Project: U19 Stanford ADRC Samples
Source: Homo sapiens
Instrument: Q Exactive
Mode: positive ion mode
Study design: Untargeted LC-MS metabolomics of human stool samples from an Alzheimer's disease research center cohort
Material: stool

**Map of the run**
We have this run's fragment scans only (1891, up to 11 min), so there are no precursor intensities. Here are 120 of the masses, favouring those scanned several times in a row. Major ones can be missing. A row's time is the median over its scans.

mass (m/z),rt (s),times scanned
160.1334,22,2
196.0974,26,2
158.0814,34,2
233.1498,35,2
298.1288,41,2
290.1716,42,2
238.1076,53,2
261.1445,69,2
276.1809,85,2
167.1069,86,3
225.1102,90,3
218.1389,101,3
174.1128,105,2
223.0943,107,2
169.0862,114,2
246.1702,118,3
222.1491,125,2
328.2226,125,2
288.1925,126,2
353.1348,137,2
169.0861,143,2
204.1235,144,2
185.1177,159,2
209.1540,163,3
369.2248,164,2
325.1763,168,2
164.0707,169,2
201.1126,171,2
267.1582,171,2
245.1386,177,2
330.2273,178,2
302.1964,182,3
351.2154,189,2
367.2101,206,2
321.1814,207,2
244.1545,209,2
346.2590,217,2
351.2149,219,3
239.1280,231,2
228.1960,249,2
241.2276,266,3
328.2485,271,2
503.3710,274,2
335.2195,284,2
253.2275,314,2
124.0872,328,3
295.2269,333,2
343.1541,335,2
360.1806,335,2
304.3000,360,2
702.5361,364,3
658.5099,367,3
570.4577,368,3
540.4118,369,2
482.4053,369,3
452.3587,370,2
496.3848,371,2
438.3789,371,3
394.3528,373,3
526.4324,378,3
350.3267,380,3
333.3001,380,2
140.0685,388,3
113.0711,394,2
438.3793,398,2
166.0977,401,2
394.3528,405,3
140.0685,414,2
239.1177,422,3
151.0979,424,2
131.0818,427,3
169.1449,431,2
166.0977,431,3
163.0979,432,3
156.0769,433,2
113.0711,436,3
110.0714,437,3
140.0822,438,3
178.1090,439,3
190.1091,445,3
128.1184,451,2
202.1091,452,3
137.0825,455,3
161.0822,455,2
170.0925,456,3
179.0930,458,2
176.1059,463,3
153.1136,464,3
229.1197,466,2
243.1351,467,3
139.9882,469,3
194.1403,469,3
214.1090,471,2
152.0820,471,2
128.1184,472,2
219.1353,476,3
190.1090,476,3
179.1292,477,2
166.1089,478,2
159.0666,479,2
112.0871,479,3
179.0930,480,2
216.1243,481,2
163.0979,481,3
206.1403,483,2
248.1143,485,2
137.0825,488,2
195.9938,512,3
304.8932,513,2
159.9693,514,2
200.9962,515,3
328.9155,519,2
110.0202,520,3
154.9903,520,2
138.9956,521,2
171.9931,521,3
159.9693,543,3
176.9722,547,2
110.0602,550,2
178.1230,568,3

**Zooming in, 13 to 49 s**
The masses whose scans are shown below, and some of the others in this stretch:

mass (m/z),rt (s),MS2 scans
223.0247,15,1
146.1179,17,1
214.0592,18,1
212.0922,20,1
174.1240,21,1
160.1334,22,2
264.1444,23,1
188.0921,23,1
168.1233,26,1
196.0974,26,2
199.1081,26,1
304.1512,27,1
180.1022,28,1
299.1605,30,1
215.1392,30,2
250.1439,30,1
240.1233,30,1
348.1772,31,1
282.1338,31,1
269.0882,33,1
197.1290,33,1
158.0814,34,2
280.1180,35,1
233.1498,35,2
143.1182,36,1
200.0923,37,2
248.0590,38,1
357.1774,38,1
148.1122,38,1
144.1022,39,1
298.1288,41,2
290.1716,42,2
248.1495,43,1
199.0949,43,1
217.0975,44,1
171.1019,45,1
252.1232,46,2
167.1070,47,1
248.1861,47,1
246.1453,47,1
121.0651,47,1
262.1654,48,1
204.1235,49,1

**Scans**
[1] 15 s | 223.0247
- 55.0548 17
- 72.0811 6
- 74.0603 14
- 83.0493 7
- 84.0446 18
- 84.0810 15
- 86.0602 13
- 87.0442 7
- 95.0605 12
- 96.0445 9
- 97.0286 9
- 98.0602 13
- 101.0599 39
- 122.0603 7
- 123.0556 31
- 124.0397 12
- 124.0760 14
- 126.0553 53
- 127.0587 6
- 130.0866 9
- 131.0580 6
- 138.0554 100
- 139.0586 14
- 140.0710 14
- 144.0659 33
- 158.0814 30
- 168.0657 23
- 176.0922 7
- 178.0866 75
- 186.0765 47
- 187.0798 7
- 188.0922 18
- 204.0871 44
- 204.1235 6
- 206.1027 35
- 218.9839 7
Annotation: Fragments with one fitting formula: 144.0659 C6H10NO3+, 97.0286 C5H5O2+, 74.0603 C3H8NO+.

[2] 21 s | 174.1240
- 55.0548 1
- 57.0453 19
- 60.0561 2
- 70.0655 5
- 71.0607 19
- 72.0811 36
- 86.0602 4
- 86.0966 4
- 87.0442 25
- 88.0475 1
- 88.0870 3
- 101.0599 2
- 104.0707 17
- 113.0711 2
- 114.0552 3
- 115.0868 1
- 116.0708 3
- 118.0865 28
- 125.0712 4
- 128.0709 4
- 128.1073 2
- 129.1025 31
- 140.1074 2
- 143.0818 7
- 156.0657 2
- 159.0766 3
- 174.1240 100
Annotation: Likely formula C7H15N3O2 ([M+H]+, ion C7H16N3O2+). Likely class: Carboxylic acids and derivatives.
Ranked candidates for C7H15N3O2 [M+H]+:
- 5% CN=C(N)NC(C(=O)O)C(C)C (in silico)
- 4% CN=C(NC)NCCCC(=O)O (in silico)
- 4% NIO, CC(=N)NCCCC(N)C(=O)O
- 87% not listed
Fragment ions:
- 57.0453 = C2H5N2+
- 70.0655 = C4H8N+
- 71.0607 = C3H7N2+
- 72.0811 = C4H10N+
- 86.0602 = C4H8NO+ (loss of C3H8N2O)
- 86.0966 = C5H12N+ (loss of C2H4N2O2)
- 87.0442 = C4H7O2+ (loss of C3H9N3)
- 88.0870 = C3H10N3+ (loss of C4H6O2)
- 101.0599 = C5H9O2+ (loss of C2H7N3)
- 104.0707 = C4H10NO2+ (loss of C3H6N2)
- 113.0711 = C5H9N2O+ (loss of C2H7NO)
- 114.0552 = C5H8NO2+ (loss of C2H8N2)
- 115.0868 = C5H11N2O+ (loss of C2H5NO)
- 116.0708 = C5H10NO2+ (loss of C2H6N2)
- 118.0865 = C5H12NO2+ (loss of C2H4N2)
- 125.0712 = C6H9N2O+
- 128.0709 = C6H10NO2+ (loss of CH6N2)
- 129.1025 = C6H13N2O+ (loss of CH3NO)
- 143.0818 = C6H11N2O2+ (loss of CH5N)
- 174.1240 = C7H16N3O2+ (precursor)

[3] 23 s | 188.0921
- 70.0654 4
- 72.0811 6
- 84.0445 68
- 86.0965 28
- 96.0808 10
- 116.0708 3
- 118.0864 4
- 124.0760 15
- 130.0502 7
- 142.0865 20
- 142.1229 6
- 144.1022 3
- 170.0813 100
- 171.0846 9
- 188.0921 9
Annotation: Composition C8H14NO4+; not identified further. Likely class: Carboxylic acids and derivatives.
Fragment ions:
- 70.0654 = C4H8N+
- 72.0811 = C4H10N+
- 84.0445 = C4H6NO+
- 86.0965 = C5H12N+
- 96.0808 = C6H10N+ (loss of C2H4O4)
- 118.0864 = C5H12NO2+ (loss of C3H2O2)
- 124.0760 = C7H10NO+ (loss of CH2O2 + H2O)
- 130.0502 = C5H8NO3+ (loss of C3H6O)
- 142.0865 = C7H12NO2+ (loss of CH2O2)
- 170.0813 = C8H12NO3+ (loss of H2O)
- 188.0921 = C8H14NO4+ (precursor)

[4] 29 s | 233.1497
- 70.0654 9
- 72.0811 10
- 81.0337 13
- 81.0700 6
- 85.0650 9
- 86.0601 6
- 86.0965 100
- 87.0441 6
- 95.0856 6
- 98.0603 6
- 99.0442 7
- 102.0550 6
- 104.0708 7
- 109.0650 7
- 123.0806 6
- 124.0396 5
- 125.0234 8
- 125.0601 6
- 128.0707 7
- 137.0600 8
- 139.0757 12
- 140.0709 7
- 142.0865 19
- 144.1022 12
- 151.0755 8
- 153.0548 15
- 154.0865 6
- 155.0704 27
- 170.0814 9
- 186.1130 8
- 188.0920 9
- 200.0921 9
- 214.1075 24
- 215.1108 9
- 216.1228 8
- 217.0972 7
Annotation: Likely formula C10H17NO4 ([M+NH4]+, ion C10H21N2O4+).
Fragment ions:
- 70.0654 = C4H8N+
- 72.0811 = C4H10N+
- 81.0337 = C5H5O+
- 81.0700 = C6H9+
- 85.0650 = C5H9O+
- 86.0601 = C4H8NO+
- 86.0965 = C5H12N+
- 87.0441 = C4H7O2+
- 95.0856 = C7H11+
- 98.0603 = C5H8NO+
- 99.0442 = C5H7O2+
- 102.0550 = C4H8NO2+
- 104.0708 = C4H10NO2+
- 109.0650 = C7H9O+
- 123.0806 = C8H11O+
- 124.0396 = C6H6NO2+
- 125.0234 = C6H5O3+
- 125.0601 = C7H9O2+
- 128.0707 = C6H10NO2+
- 137.0600 = C8H9O2+
- 139.0757 = C8H11O2+
- 140.0709 = C7H10NO2+
- 142.0865 = C7H12NO2+ (loss of C3H9NO2)
- 144.1022 = C7H14NO2+ (loss of C3H7NO2)
- 151.0755 = C9H11O2+
- 154.0865 = C8H12NO2+
- 155.0704 = C8H11O3+
- 170.0814 = C8H12NO3+
- 186.1130 = C9H16NO3+ (loss of CH5NO)
- 188.0920 = C8H14NO4+ (loss of C2H7N)
- 216.1228 = C10H18NO4+ (loss of NH3)

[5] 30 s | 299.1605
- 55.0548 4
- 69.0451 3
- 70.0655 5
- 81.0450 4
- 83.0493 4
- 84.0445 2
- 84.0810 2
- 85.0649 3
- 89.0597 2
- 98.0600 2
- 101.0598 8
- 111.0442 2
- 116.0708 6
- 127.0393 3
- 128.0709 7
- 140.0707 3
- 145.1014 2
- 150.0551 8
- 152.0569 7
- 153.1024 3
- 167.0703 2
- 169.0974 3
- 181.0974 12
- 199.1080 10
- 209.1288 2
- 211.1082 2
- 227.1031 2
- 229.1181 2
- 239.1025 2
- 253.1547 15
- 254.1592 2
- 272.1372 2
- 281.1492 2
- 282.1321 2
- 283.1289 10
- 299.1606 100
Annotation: Tentative composition C14H23N2O5+. Another ion of the same compound would help confirm this.
Fragment ions:
- 55.0548 = C4H7+
- 69.0451 = C3H5N2+
- 70.0655 = C4H8N+
- 81.0450 = C4H5N2+
- 83.0493 = C5H7O+
- 84.0445 = C4H6NO+
- 84.0810 = C5H10N+
- 85.0649 = C5H9O+
- 89.0597 = C4H9O2+
- 98.0600 = C5H8NO+
- 101.0598 = C5H9O2+
- 111.0442 = C6H7O2+
- 116.0708 = C5H10NO2+
- 127.0393 = C6H7O3+
- 128.0709 = C6H10NO2+
- 140.0707 = C7H10NO2+
- 145.1014 = C11H13+
- 150.0551 = C8H8NO2+
- 153.1024 = C8H13N2O+
- 167.0703 = C9H11O3+
- 169.0974 = C8H13N2O2+
- 181.0974 = C9H13N2O2+
- 199.1080 = C9H15N2O3+
- 209.1288 = C11H17N2O2+ (loss of C3H6O3)
- 211.1082 = C10H15N2O3+ (loss of C4H8O2)
- 227.1031 = C10H15N2O4+ (loss of C4H8O)
- 229.1181 = C10H17N2O4+ (loss of C4H6O)
- 239.1025 = C11H15N2O4+ (loss of C3H8O)
- 253.1547 = C13H21N2O3+ (loss of CH2O2)
- 272.1372 = C12H20N2O5+•
- 281.1492 = C14H21N2O4+ (loss of H2O)
- 283.1289 = C13H19N2O5+ (loss of CH4)
- 299.1606 = C14H23N2O5+ (precursor)

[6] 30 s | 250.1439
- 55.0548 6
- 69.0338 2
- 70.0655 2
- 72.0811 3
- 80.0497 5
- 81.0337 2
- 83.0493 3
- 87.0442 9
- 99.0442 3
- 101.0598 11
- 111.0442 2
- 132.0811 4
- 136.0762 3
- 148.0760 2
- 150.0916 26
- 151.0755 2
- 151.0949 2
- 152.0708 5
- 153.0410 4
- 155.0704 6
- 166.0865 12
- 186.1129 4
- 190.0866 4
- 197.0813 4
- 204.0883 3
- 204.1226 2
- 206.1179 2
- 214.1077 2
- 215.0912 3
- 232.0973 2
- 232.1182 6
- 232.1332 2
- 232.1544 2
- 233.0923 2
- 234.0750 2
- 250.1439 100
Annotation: Composition C14H20NO3+; not identified further.
Fragment ions:
- 55.0548 = C4H7+
- 69.0338 = C4H5O+
- 70.0655 = C4H8N+
- 72.0811 = C4H10N+
- 80.0497 = C5H6N+
- 81.0337 = C5H5O+
- 83.0493 = C5H7O+
- 87.0442 = C4H7O2+
- 99.0442 = C5H7O2+
- 101.0598 = C5H9O2+
- 111.0442 = C6H7O2+
- 132.0811 = C9H10N+
- 136.0762 = C8H10NO+
- 148.0760 = C9H10NO+
- 150.0916 = C9H12NO+
- 151.0755 = C9H11O2+ (loss of C5H9NO)
- 152.0708 = C8H10NO2+ (loss of C6H10O)
- 155.0704 = C8H11O3+ (loss of C6H9N)
- 166.0865 = C9H12NO2+ (loss of C5H8O)
- 186.1129 = C9H16NO3+ (loss of C5H4)
- 190.0866 = C11H12NO2+ (loss of C3H8O)
- 206.1179 = C12H16NO2+ (loss of C2H4O)
- 232.1332 = C14H18NO2+ (loss of H2O)
- 250.1439 = C14H20NO3+ (precursor)

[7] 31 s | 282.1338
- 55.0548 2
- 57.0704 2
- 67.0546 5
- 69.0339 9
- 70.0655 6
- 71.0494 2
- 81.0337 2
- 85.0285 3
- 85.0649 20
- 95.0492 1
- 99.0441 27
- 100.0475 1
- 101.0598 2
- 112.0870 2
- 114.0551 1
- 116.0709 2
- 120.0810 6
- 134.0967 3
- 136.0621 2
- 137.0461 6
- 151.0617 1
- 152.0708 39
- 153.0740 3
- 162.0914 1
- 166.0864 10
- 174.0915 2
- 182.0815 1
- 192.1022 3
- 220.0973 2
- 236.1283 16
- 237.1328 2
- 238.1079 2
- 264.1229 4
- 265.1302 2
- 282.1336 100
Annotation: Tentative composition C14H20NO5+.
Fragment ions:
- 57.0704 = C4H9+
- 67.0546 = C5H7+
- 69.0339 = C4H5O+
- 70.0655 = C4H8N+
- 71.0494 = C4H7O+
- 81.0337 = C5H5O+
- 85.0285 = C4H5O2+
- 85.0649 = C5H9O+
- 99.0441 = C5H7O2+
- 101.0598 = C5H9O2+
- 120.0810 = C8H10N+
- 134.0967 = C9H12N+
- 152.0708 = C8H10NO2+
- 166.0864 = C9H12NO2+
- 174.0915 = C11H12NO+
- 192.1022 = C11H14NO2+ (loss of C3H6O3)
- 220.0973 = C12H14NO3+ (loss of C2H6O2)
- 236.1283 = C13H18NO3+ (loss of CH2O2)
- 238.1079 = C12H16NO4+ (loss of C2H4O)
- 264.1229 = C14H18NO4+ (loss of H2O)
- 282.1336 = C14H20NO5+ (precursor)

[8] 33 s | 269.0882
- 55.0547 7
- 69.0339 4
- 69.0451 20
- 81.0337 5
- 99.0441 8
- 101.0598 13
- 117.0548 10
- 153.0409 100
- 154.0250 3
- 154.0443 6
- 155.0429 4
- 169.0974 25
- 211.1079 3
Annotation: Likely formula C10H12N4O5 ([M+H]+, ion C10H13N4O5+).
Fragment ions:
- 55.0547 = C4H7+
- 69.0451 = C3H5N2+
- 81.0337 = C5H5O+
- 99.0441 = C5H7O2+
- 101.0598 = C5H9O2+
- 117.0548 = C5H9O3+
- 153.0409 = C5H5N4O2+
- 169.0974 = C8H13N2O2+ (loss of C2N2O3)

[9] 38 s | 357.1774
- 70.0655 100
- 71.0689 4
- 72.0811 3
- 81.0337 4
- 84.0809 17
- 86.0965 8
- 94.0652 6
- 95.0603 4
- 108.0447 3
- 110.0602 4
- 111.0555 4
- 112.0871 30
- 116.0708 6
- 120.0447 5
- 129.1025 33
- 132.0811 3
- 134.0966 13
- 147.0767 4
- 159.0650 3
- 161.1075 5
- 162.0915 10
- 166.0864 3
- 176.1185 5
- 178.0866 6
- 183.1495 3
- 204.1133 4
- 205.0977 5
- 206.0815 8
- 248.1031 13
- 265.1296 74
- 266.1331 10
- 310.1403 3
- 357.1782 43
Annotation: Formula candidates: C15H25N4O6+ 0.61. If right, neutral C15H24N4O6, [M+H]+. Assuming C15H25N4O6+: assigned product ions: 265.1296 C12H17N4O3+, 248.1031 C12H14N3O3+, 206.0815 C11H12NO3+, 205.0977 C11H13N2O2+, 178.0866 C10H12NO2+, 176.1185 C10H14N3+, 162.0915 C10H12NO+, 161.1075 C10H13N2+, 134.0966 C9H12N+, 129.1025 C6H13N2O+, 120.0447 C7H6NO+, 116.0708 C5H10NO2+, 112.0871 C5H10N3+, 111.0555 C5H7N2O+, 95.0603 C5H7N2+, 94.0652 C6H8N+, 86.0965 C5H12N+, 84.0809 C5H10N+, 81.0337 C5H5O+, 70.0655 C4H8N+.

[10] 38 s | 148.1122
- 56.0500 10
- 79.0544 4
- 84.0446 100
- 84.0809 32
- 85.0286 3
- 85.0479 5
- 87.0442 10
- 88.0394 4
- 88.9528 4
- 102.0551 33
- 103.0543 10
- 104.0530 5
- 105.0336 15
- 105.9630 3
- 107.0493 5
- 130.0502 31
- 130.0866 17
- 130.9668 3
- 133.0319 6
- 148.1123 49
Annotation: Tentative composition C10H14N+. The call may need more than this one scan. Some main peaks are unassigned, so the spectrum may be mixed.

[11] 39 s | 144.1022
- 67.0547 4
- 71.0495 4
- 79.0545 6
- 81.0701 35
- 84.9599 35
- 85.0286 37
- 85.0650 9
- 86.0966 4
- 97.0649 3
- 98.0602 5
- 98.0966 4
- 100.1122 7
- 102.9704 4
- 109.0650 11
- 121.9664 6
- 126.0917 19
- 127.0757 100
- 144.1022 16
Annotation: Composition C7H14NO2+; not identified further.
Fragment ions:
- 79.0545 = C6H7+
- 81.0701 = C6H9+ (loss of CH5NO2)
- 85.0286 = C4H5O2+ (loss of C3H9N)
- 85.0650 = C5H9O+ (loss of C2H5NO)
- 86.0966 = C5H12N+ (loss of C2H2O2)
- 98.0602 = C5H8NO+ (loss of C2H6O)
- 100.1122 = C6H14N+ (loss of CO2)
- 109.0650 = C7H9O+ (loss of H2O + NH3)
- 126.0917 = C7H12NO+ (loss of H2O)
- 127.0757 = C7H11O2+ (loss of NH3)
- 144.1022 = C7H14NO2+ (precursor)

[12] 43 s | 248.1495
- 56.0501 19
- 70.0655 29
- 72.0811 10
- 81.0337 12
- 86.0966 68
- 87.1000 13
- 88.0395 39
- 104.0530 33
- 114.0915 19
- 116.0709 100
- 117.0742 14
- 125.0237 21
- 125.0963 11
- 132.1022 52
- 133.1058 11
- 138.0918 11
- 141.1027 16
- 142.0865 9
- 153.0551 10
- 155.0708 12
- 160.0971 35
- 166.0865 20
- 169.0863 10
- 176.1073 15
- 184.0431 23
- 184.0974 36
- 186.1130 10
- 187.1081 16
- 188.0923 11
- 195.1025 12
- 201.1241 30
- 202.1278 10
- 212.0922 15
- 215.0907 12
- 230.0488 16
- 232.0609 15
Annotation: Likely formula C11H21NO5 ([M+H]+, ion C11H22NO5+). Likely class: Carboxylic acids and derivatives.
Fragment ions:
- 56.0501 = C3H6N+
- 70.0655 = C4H8N+
- 72.0811 = C4H10N+
- 81.0337 = C5H5O+
- 86.0966 = C5H12N+
- 88.0395 = C3H6NO2+
- 114.0915 = C6H12NO+
- 116.0709 = C5H10NO2+
- 125.0237 = C6H5O3+
- 125.0963 = C8H13O+
- 132.1022 = C6H14NO2+
- 138.0918 = C8H12NO+
- 142.0865 = C7H12NO2+
- 153.0551 = C8H9O3+
- 155.0708 = C8H11O3+
- 160.0971 = C7H14NO3+ (loss of C4H8O2)
- 166.0865 = C9H12NO2+
- 169.0863 = C9H13O3+
- 176.1073 = C11H14NO+
- 184.0974 = C9H14NO3+
- 186.1130 = C9H16NO3+ (loss of C2H6O2)
- 188.0923 = C8H14NO4+ (loss of C3H8O)
- 195.1025 = C11H15O3+ (loss of 2 H2O + NH3)

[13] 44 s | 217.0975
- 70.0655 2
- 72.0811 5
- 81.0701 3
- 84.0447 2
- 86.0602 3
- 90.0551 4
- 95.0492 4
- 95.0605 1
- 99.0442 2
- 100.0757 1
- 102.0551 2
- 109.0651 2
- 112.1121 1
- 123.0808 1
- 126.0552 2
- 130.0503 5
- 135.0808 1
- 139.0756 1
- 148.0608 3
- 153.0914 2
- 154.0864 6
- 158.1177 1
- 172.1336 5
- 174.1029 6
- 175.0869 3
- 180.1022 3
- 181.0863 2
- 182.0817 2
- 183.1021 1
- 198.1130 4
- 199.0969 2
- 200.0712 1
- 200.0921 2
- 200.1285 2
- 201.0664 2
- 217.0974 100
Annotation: Tentative composition C12H13N2O2+. Another ion of the same compound would help confirm this.

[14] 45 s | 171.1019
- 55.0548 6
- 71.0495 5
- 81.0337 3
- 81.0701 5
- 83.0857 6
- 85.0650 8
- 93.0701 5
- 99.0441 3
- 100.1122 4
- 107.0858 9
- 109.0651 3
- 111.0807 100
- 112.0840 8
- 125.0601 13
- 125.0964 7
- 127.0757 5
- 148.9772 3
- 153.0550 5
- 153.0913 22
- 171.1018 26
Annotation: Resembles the [M+H]+ spectrum of 6-[(2Z)-pent-2-en-1-yl]oxan-2-one (CCC=CCC1CCCC(=O)O1, m/z 169.1223); the precursor differs by +O -CH2. Likely C9H14O3, observed as [M+H]+. The formula is firmer than the structure.
Fragment ions:
- 55.0548 = C4H7+
- 71.0495 = C4H7O+
- 81.0337 = C5H5O+ (loss of C4H10O2)
- 81.0701 = C6H9+ (loss of C3H6O3)
- 83.0857 = C6H11+ (loss of C3H4O3)
- 85.0650 = C5H9O+ (loss of C4H6O2)
- 93.0701 = C7H9+ (loss of C2H6O3)
- 99.0441 = C5H7O2+ (loss of C4H8O)
- 107.0858 = C8H11+ (loss of CH2O2 + H2O)
- 109.0651 = C7H9O+ (loss of C2H6O2)
- 111.0807 = C7H11O+ (loss of C2H4O2)
- 125.0601 = C7H9O2+ (loss of C2H6O)
- 125.0964 = C8H13O+ (loss of CH2O2)
- 127.0757 = C7H11O2+ (loss of C2H4O)
- 153.0913 = C9H13O2+ (loss of H2O)
- 171.1018 = C9H15O3+ (precursor)

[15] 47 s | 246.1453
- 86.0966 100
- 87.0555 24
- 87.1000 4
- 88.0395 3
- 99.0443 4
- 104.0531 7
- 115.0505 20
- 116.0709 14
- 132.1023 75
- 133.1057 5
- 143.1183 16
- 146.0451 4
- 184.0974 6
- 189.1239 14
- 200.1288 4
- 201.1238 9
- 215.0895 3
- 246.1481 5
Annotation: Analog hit: H-Gly-Gly-Pro-OH | NCC(=O)NCC(=O)N1CCCC1C(=O)O | [M+H]+ | delta +16.0313 | +CH4. That gives C10H19N3O4 ([M+H]+). The formula is firmer than the structure.
Fragment ions:
- 86.0966 = C5H12N+
- 87.0555 = C3H7N2O+
- 115.0505 = C4H7N2O2+
- 116.0709 = C5H10NO2+
- 132.1023 = C6H14NO2+
- 143.1183 = C7H15N2O+
- 189.1239 = C8H17N2O3+ (loss of C2H3NO)
- 201.1238 = C9H17N2O3+ (loss of CH3NO)
- 246.1481 = C10H20N3O4+ (precursor)

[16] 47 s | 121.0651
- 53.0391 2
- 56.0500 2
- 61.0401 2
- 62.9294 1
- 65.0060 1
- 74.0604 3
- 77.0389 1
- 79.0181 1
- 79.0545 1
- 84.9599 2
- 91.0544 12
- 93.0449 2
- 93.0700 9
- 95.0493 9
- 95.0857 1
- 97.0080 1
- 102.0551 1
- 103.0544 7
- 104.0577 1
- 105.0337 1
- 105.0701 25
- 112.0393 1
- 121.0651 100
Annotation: Composition C8H9O+; not identified further. Possibly formed in the source.
Fragment ions:
- 53.0391 = C4H5+ (loss of C4H4O)
- 79.0545 = C6H7+ (loss of C2H2O)
- 91.0544 = C7H7+ (loss of CH2O)
- 93.0700 = C7H9+ (loss of CO)
- 95.0493 = C6H7O+ (loss of C2H2)
- 103.0544 = C8H7+ (loss of H2O)
- 121.0651 = C8H9O+ (precursor)

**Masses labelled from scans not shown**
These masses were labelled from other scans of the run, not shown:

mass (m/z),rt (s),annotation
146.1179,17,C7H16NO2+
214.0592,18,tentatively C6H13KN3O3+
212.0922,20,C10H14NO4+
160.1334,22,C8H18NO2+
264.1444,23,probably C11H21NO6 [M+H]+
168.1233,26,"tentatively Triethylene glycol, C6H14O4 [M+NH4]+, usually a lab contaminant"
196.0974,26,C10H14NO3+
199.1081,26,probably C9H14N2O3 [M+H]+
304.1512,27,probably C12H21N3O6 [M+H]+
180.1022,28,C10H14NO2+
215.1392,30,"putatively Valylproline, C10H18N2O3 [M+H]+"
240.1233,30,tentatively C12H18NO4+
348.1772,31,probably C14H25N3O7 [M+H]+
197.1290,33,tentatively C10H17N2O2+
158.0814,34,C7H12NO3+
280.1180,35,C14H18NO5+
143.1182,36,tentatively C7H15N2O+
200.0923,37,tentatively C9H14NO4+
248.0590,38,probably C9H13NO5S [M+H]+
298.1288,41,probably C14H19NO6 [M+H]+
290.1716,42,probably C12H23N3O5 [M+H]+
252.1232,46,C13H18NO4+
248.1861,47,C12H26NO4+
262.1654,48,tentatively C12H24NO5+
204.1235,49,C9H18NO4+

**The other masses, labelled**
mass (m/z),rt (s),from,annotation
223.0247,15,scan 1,unassigned
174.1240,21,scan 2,probably C7H15N3O2 [M+H]+
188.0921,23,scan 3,C8H14NO4+
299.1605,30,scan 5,tentatively C14H23N2O5+
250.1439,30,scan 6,C14H20NO3+
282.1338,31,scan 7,tentatively C14H20NO5+
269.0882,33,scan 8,probably C10H12N4O5 [M+H]+
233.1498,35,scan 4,probably C10H17NO4 [M+NH4]+
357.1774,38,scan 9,unassigned
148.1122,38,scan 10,tentatively C10H14N+ (the spectrum may be mixed)
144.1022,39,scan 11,C7H14NO2+
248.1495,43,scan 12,probably C11H21NO5 [M+H]+
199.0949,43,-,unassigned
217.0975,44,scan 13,tentatively C12H13N2O2+
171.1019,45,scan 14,probably C9H14O3 [M+H]+
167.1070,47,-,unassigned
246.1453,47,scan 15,probably C10H19N3O4 [M+H]+
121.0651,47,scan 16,C8H9O+